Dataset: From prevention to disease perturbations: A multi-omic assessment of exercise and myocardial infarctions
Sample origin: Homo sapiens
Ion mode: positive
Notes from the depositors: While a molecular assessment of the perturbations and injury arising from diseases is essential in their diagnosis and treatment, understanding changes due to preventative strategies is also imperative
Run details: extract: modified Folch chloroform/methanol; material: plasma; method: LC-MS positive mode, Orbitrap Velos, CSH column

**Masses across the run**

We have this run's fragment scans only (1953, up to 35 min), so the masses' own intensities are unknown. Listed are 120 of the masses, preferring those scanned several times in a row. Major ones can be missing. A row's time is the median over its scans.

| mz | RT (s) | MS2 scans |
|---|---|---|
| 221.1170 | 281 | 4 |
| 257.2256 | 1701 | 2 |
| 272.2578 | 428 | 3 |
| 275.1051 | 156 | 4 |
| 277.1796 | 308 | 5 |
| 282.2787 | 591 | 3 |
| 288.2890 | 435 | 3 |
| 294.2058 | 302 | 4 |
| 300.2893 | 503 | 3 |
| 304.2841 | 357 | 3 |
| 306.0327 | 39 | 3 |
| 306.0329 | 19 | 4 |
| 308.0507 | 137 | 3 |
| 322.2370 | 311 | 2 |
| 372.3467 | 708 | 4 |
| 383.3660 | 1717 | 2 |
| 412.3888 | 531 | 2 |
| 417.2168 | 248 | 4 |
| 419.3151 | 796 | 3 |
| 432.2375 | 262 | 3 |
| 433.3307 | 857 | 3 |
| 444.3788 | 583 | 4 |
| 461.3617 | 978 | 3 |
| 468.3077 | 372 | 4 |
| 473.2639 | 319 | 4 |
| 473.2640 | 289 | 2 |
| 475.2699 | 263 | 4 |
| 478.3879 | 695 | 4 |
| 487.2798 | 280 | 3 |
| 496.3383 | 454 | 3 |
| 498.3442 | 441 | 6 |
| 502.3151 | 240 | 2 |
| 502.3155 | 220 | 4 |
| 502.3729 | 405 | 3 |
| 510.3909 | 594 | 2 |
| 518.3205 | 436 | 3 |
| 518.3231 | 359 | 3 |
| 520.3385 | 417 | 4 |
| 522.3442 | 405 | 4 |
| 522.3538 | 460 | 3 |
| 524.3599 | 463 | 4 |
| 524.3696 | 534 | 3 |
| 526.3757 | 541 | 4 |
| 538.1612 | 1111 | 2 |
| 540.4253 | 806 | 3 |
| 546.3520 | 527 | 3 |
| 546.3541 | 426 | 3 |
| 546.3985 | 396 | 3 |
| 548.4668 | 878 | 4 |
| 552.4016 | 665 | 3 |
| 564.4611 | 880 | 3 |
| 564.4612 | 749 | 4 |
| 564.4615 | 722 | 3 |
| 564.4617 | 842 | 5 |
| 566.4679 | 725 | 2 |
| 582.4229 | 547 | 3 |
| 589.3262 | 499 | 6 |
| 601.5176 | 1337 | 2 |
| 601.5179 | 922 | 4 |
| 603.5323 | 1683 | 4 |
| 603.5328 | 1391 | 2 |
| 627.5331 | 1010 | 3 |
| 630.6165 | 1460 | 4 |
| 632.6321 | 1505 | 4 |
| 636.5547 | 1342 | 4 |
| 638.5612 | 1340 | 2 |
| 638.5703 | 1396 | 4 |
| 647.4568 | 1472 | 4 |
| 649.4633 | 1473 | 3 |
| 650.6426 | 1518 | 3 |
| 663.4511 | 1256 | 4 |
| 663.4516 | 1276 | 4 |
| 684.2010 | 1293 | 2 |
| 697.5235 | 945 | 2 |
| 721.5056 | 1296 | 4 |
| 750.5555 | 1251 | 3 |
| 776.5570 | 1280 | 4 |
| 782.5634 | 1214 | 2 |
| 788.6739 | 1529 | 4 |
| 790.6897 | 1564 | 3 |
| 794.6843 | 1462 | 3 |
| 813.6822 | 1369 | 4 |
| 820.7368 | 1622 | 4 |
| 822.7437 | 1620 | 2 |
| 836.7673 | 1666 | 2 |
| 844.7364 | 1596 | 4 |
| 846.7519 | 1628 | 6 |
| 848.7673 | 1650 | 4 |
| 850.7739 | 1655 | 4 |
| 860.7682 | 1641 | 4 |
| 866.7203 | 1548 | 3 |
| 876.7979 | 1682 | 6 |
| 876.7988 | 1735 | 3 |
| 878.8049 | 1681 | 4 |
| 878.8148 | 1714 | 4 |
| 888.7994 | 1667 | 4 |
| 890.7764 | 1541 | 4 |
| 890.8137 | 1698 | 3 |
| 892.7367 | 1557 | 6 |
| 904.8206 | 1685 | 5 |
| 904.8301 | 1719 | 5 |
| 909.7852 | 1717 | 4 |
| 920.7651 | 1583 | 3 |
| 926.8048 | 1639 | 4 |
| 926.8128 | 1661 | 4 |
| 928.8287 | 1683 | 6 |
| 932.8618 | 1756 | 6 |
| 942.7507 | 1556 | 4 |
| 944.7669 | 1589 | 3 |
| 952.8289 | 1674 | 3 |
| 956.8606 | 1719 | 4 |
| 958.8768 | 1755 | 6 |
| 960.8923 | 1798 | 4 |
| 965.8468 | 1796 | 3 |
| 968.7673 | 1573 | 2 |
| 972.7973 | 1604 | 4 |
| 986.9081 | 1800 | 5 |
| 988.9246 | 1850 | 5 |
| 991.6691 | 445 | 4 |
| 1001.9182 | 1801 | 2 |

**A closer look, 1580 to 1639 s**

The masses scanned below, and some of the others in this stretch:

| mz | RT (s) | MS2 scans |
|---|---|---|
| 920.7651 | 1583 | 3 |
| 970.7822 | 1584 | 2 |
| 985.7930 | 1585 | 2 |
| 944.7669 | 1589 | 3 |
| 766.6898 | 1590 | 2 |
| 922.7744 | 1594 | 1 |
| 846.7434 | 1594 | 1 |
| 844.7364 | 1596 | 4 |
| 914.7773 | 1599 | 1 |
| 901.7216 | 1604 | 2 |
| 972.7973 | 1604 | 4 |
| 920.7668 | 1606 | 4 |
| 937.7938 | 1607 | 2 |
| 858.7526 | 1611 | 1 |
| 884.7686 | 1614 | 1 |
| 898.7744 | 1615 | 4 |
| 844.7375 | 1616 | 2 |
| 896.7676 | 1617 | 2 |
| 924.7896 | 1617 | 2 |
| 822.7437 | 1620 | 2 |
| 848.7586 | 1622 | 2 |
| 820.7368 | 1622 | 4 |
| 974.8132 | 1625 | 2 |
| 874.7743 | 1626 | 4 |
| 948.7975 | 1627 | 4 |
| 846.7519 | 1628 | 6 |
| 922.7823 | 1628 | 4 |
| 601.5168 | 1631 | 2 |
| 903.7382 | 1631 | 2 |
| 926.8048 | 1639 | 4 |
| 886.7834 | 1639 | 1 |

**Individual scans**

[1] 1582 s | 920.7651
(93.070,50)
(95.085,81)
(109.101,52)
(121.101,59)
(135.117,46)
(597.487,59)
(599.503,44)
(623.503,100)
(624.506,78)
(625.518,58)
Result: triacylglycerol; TG 56:8; C59H98O6; [M+NH4]+.
Fragment ions:
- 93.070 = C7H9+
- 95.085 = C7H11+
- 109.101 = C8H13+
- 121.101 = C9H13+
- 135.117 = C10H15+
- 597.487 = C39H65O4+
- 599.503 = C39H67O4+
- 623.503 = C41H67O4+
- 625.518 = C41H69O4+

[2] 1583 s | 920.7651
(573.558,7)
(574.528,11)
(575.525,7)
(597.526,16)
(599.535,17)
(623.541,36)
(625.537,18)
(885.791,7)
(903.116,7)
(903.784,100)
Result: Best ion formula, uncertain: C59H102NO6+. This scan alone may not settle the call. Some main peaks are unassigned, so the spectrum may be mixed.

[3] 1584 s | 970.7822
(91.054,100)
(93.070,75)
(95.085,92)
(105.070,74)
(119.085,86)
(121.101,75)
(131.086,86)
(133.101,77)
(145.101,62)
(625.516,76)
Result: [M+NH4]+ of TG 60:11, C63H100O6 (rule-based lipid annotation).
Fragment ions:
- 91.054 = C7H7+
- 93.070 = C7H9+
- 95.085 = C7H11+
- 105.070 = C8H9+
- 119.085 = C9H11+
- 121.101 = C9H13+
- 131.086 = C10H11+
- 133.101 = C10H13+
- 145.101 = C11H13+
- 625.516 = C41H69O4+

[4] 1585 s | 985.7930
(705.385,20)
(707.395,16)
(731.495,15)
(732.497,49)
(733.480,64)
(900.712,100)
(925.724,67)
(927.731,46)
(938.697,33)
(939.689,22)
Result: Best ion formula, uncertain: C63H105N2O6+. This ion alone may not settle the call.

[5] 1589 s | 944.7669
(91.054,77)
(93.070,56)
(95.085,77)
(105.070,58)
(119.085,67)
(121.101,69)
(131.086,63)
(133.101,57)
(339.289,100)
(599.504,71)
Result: Lipid: TG 58:10 (C61H98O6, [M+NH4]+). Sum composition; the individual chains are not resolved.
Fragment ions:
- 91.054 = C7H7+
- 93.070 = C7H9+
- 95.085 = C7H11+
- 105.070 = C8H9+
- 119.085 = C9H11+
- 121.101 = C9H13+
- 131.086 = C10H11+
- 133.101 = C10H13+
- 339.289 = C21H39O3+
- 599.504 = C39H67O4+

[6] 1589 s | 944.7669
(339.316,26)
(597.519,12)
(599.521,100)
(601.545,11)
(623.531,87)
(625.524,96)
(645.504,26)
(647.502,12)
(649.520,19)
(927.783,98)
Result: The ion is C61H102NO6+.

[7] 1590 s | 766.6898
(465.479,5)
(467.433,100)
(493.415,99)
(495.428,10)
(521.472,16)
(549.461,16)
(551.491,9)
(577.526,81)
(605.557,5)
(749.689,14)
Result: The ion is C47H92NO6+.

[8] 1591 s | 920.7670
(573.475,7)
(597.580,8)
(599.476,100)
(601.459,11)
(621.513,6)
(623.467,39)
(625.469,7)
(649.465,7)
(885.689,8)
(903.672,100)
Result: The ion is C59H102NO6+. This scan alone may not settle the call. Some main peaks are unassigned, so the spectrum may be mixed.

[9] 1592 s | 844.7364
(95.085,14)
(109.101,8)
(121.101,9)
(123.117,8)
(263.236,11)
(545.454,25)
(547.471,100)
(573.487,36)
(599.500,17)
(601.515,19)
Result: Level 3: TG 50:4 | C53H94O6 | [M+NH4]+.
Fragment ions:
- 95.085 = C7H11+
- 109.101 = C8H13+
- 121.101 = C9H13+
- 123.117 = C9H15+
- 263.236 = C18H31O+
- 545.454 = C35H61O4+
- 547.471 = C35H63O4+
- 573.487 = C37H65O4+
- 599.500 = C39H67O4+

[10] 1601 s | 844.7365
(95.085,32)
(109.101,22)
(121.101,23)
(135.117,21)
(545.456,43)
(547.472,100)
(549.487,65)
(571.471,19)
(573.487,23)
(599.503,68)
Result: [M+NH4]+ of TG 50:4, C53H94O6 (rule-based lipid annotation).
Fragment ions:
- 95.085 = C7H11+
- 109.101 = C8H13+
- 121.101 = C9H13+
- 135.117 = C10H15+
- 545.456 = C35H61O4+
- 547.472 = C35H63O4+
- 549.487 = C35H65O4+
- 571.471 = C37H63O4+
- 573.487 = C37H65O4+
- 599.503 = C39H67O4+

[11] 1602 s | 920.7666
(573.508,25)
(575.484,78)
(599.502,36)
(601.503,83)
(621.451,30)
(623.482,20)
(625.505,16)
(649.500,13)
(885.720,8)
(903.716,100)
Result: Level 3: TG 56:8 | C59H98O6 | [M+NH4]+.
Fragment ions:
- 573.508 = C34H69O6+
- 575.484 = C40H63O2+
- 599.502 = C39H67O4+
- 621.451 = C40H61O5+
- 625.505 = C40H67NO4+•

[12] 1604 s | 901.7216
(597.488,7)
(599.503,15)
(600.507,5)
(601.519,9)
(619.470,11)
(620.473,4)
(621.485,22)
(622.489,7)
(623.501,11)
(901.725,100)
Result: C57H98NaO6+; most likely C57H98O6 as [M+Na]+. No structure assigned. Likely class: Glycerolipids.

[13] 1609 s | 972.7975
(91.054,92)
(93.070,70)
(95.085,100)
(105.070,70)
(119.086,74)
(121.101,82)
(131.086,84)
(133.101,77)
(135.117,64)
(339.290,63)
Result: The ion is C63H106NO6+. Likely class: Glycerolipids.
Fragment ions:
- 91.054 = C7H7+
- 93.070 = C7H9+
- 95.085 = C7H11+
- 105.070 = C8H9+
- 119.086 = C9H11+
- 121.101 = C9H13+
- 131.086 = C10H11+
- 133.101 = C10H13+
- 135.117 = C10H15+
- 339.290 = C21H39O3+

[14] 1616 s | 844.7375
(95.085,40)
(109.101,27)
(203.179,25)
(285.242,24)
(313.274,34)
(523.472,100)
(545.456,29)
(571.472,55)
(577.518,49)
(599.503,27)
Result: Lipid: TG 50:4 (C53H94O6, [M+NH4]+). Sum composition; the individual chains are not resolved.
Fragment ions:
- 95.085 = C7H11+
- 109.101 = C8H13+
- 203.179 = C15H23+
- 285.242 = C17H33O3+
- 313.274 = C19H37O3+
- 523.472 = C33H63O4+
- 545.456 = C35H61O4+
- 571.472 = C37H63O4+
- 577.518 = C37H69O4+
- 599.503 = C39H67O4+

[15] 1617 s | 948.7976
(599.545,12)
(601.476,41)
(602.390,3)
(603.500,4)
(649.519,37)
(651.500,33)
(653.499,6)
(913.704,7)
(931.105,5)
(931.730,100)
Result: Best ion formula, uncertain: C61H106NO6+. Some main peaks are unassigned, so the spectrum may be mixed.

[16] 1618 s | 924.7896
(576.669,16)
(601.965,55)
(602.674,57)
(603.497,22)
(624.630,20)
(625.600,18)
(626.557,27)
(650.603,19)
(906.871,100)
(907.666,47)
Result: Best ion formula, uncertain: C59H104NO6+. What was isolated is the M+2 isotope of that ion.

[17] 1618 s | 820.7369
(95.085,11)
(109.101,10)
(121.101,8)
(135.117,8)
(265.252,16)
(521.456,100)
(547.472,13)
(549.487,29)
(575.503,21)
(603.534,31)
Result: [M+NH4]+ of TG 48:2, C51H94O6 (rule-based lipid annotation).
Fragment ions:
- 95.085 = C7H11+
- 109.101 = C8H13+
- 121.101 = C9H13+
- 135.117 = C10H15+
- 265.252 = C18H33O+
- 521.456 = C33H61O4+
- 547.472 = C35H63O4+
- 549.487 = C35H65O4+
- 575.503 = C37H67O4+
- 603.534 = C39H71O4+

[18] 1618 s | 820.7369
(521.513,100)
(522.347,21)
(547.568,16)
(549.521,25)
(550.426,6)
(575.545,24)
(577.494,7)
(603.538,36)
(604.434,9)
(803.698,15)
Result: Best ion formula, uncertain: C51H98NO6+.

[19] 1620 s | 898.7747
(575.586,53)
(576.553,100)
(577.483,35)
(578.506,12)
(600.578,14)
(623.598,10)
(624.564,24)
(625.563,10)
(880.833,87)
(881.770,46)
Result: Best ion formula, uncertain: C57H102NO6+. What was isolated is the M+2 isotope of that ion.

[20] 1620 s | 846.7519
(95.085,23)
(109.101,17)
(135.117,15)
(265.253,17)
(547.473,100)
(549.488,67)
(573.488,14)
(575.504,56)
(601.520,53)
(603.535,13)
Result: Lipid: TG 50:3 (C53H96O6, [M+NH4]+).
Fragment ions:
- 95.085 = C7H11+
- 109.101 = C8H13+
- 135.117 = C10H15+
- 265.253 = C18H33O+
- 547.473 = C35H63O4+
- 549.488 = C35H65O4+
- 573.488 = C37H65O4+
- 575.504 = C37H67O4+
- 601.520 = C39H69O4+
- 603.535 = C39H71O4+

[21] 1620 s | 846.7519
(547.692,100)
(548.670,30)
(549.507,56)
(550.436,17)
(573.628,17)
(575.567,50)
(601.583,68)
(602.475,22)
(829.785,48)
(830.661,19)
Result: Best ion formula, uncertain: C53H100NO6+. This scan alone may not settle the call.

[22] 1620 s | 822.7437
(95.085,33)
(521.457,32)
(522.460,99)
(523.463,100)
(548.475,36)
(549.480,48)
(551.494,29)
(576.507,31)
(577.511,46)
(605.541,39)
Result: The ion is C51H98NO6+. What was isolated is the M+2 isotope of that ion.

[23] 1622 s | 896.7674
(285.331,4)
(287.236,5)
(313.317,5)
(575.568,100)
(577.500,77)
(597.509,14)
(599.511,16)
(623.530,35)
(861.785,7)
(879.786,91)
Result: The ion is C57H102NO6+.

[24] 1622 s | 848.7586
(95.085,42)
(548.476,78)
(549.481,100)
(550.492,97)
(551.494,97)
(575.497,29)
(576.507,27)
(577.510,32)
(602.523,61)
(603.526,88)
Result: The ion is C53H100NO6+. What was isolated is the M+2 isotope of that ion.

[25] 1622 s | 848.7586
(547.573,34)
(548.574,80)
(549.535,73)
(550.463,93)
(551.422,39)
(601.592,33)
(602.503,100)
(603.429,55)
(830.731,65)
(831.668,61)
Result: The ion is C53H100NO6+. What was isolated is the M+2 isotope of that ion.

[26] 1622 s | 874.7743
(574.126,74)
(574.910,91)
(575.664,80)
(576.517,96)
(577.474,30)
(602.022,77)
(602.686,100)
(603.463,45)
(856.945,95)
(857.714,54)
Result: Best ion formula, uncertain: C55H102NO6+. What was isolated is the M+2 isotope of that ion.

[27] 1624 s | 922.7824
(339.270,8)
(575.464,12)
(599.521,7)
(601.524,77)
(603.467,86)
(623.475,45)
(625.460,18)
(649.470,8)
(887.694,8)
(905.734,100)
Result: The ion is C59H104NO6+.

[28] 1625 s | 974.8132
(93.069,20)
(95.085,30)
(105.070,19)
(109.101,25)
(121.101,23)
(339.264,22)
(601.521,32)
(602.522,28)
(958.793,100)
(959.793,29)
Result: Best ion formula, uncertain: C63H108NO6+. This scan alone may not settle the call.
Fragment ions:
- 93.069 = C7H9+
- 95.085 = C7H11+
- 105.070 = C8H9+
- 109.101 = C8H13+
- 121.101 = C9H13+

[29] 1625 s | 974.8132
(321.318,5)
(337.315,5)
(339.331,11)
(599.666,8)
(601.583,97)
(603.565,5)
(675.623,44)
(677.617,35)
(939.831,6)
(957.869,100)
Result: Best ion formula, uncertain: C63H108NO6+.

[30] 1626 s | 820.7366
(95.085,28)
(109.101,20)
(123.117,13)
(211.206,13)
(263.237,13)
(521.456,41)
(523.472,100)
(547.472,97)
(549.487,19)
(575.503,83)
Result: [M+NH4]+ of TG 48:2, C51H94O6 (rule-based lipid annotation).
Fragment ions:
- 95.085 = C7H11+
- 109.101 = C8H13+
- 123.117 = C9H15+
- 211.206 = C14H27O+
- 263.237 = C18H31O+
- 521.456 = C33H61O4+
- 523.472 = C33H63O4+
- 547.472 = C35H63O4+
- 549.487 = C35H65O4+
- 575.503 = C37H67O4+

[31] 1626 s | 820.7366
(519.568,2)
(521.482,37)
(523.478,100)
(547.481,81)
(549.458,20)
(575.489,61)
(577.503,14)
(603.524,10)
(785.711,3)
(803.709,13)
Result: The ion is C51H98NO6+. This scan alone may not settle the call.
Fragment ions:
- 575.489 = C36H65NO4+•
- 803.709 = C51H95O6+ (NH3 lost)

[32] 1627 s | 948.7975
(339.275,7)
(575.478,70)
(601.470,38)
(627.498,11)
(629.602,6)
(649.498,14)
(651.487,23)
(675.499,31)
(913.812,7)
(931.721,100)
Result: Best ion formula, uncertain: C61H106NO6+. Some main peaks are unassigned, so the spectrum may be mixed.

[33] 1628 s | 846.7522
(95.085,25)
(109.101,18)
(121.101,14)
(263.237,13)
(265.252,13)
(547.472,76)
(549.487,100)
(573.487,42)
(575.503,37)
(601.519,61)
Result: [M+NH4]+ of TG 50:3, C53H96O6 (rule-based lipid annotation).
Fragment ions:
- 95.085 = C7H11+
- 109.101 = C8H13+
- 121.101 = C9H13+
- 263.237 = C18H31O+
- 265.252 = C18H33O+
- 547.472 = C35H63O4+
- 549.487 = C35H65O4+
- 573.487 = C37H65O4+
- 575.503 = C37H67O4+
- 601.519 = C39H69O4+

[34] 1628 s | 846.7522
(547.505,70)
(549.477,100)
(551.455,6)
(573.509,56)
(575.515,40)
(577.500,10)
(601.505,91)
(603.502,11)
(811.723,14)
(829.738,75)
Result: The ion is C53H100NO6+. This scan alone may not settle the call.
Fragment ions:
- 549.477 = C34H63NO4+•
- 573.509 = C34H69O6+
- 601.505 = C38H67NO4+•

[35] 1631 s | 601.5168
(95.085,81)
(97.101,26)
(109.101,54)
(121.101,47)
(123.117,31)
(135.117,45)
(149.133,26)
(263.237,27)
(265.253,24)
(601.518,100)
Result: Best ion formula, uncertain: C39H69O4+.
Fragment ions:
- 95.085 = C7H11+
- 97.101 = C7H13+
- 109.101 = C8H13+
- 121.101 = C9H13+
- 123.117 = C9H15+
- 135.117 = C10H15+
- 149.133 = C11H17+
- 263.237 = C18H31O+
- 265.253 = C18H33O+
- 601.518 = C39H69O4+ (precursor)

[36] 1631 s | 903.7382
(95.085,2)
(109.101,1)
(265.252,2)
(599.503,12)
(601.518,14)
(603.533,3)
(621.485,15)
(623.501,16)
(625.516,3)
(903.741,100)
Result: C57H100NaO6+; most likely C57H100O6 as [M+Na]+. No structure assigned.
Fragment ions:
- 95.085 = C7H11+
- 109.101 = C8H13+
- 265.252 = C18H33O+
- 903.741 = C57H100NaO6+ (precursor)

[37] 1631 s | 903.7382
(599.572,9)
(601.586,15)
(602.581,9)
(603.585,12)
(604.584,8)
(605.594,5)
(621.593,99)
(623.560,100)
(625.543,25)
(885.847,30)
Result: C57H100NaO6+; most likely C57H100O6 as [M+Na]+. No structure assigned. Likely class: Glycerolipids. This scan alone may not settle the call.
Fragment ions:
- 599.572 = C39H76NaO2+
- 621.593 = C42H78NaO+
- 625.543 = C38H73O6+

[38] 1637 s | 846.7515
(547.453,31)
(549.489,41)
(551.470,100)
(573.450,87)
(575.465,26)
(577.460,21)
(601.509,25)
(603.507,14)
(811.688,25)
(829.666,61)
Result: The ion is C53H100NO6+. Some main peaks are unassigned, so the spectrum may be mixed.

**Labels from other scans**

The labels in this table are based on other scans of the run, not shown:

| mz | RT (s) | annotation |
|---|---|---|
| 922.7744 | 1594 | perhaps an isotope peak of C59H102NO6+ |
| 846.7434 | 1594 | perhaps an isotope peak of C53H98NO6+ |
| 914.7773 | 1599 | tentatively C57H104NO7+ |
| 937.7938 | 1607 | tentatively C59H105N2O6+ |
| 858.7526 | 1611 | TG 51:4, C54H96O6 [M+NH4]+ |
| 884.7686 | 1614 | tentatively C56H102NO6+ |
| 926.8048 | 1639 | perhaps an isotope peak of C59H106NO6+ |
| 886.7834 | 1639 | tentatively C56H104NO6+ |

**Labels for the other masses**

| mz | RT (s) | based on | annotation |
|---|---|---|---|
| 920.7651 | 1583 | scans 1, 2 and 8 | TG 56:8, C59H98O6 [M+NH4]+ |
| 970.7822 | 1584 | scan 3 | TG 60:11, C63H100O6 [M+NH4]+ |
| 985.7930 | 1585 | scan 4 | tentatively C63H105N2O6+ |
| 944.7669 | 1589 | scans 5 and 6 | TG 58:10, C61H98O6 [M+NH4]+ |
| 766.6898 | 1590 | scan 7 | probably C47H92NO6+ |
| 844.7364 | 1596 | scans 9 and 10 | TG 50:4, C53H94O6 [M+NH4]+ |
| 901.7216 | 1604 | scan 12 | probably C57H98O6 [M+Na]+ |
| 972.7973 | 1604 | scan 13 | C63H106NO6+ |
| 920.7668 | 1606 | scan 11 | TG 56:8, C59H98O6 [M+NH4]+ |
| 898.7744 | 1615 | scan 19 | perhaps an isotope peak of C57H102NO6+ |
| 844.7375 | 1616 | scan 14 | TG 50:4, C53H94O6 [M+NH4]+ |
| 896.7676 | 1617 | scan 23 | probably C57H102NO6+ |
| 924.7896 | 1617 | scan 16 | perhaps an isotope peak of C59H104NO6+ |
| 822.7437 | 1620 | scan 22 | perhaps an isotope peak of C51H98NO6+ |
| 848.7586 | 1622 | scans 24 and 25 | perhaps an isotope peak of C53H100NO6+ |
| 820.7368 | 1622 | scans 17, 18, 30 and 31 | TG 48:2, C51H94O6 [M+NH4]+ |
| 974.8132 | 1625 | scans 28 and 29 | tentatively C63H108NO6+ |
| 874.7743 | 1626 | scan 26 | perhaps an isotope peak of C55H102NO6+ |
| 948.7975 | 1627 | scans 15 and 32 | tentatively C61H106NO6+ (the spectrum may be mixed) |
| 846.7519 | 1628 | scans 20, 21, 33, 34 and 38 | TG 50:3, C53H96O6 [M+NH4]+ |
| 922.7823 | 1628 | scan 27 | probably C59H104NO6+ |
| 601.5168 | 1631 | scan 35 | tentatively C39H69O4+ |
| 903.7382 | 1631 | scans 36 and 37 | probably C57H100O6 [M+Na]+ |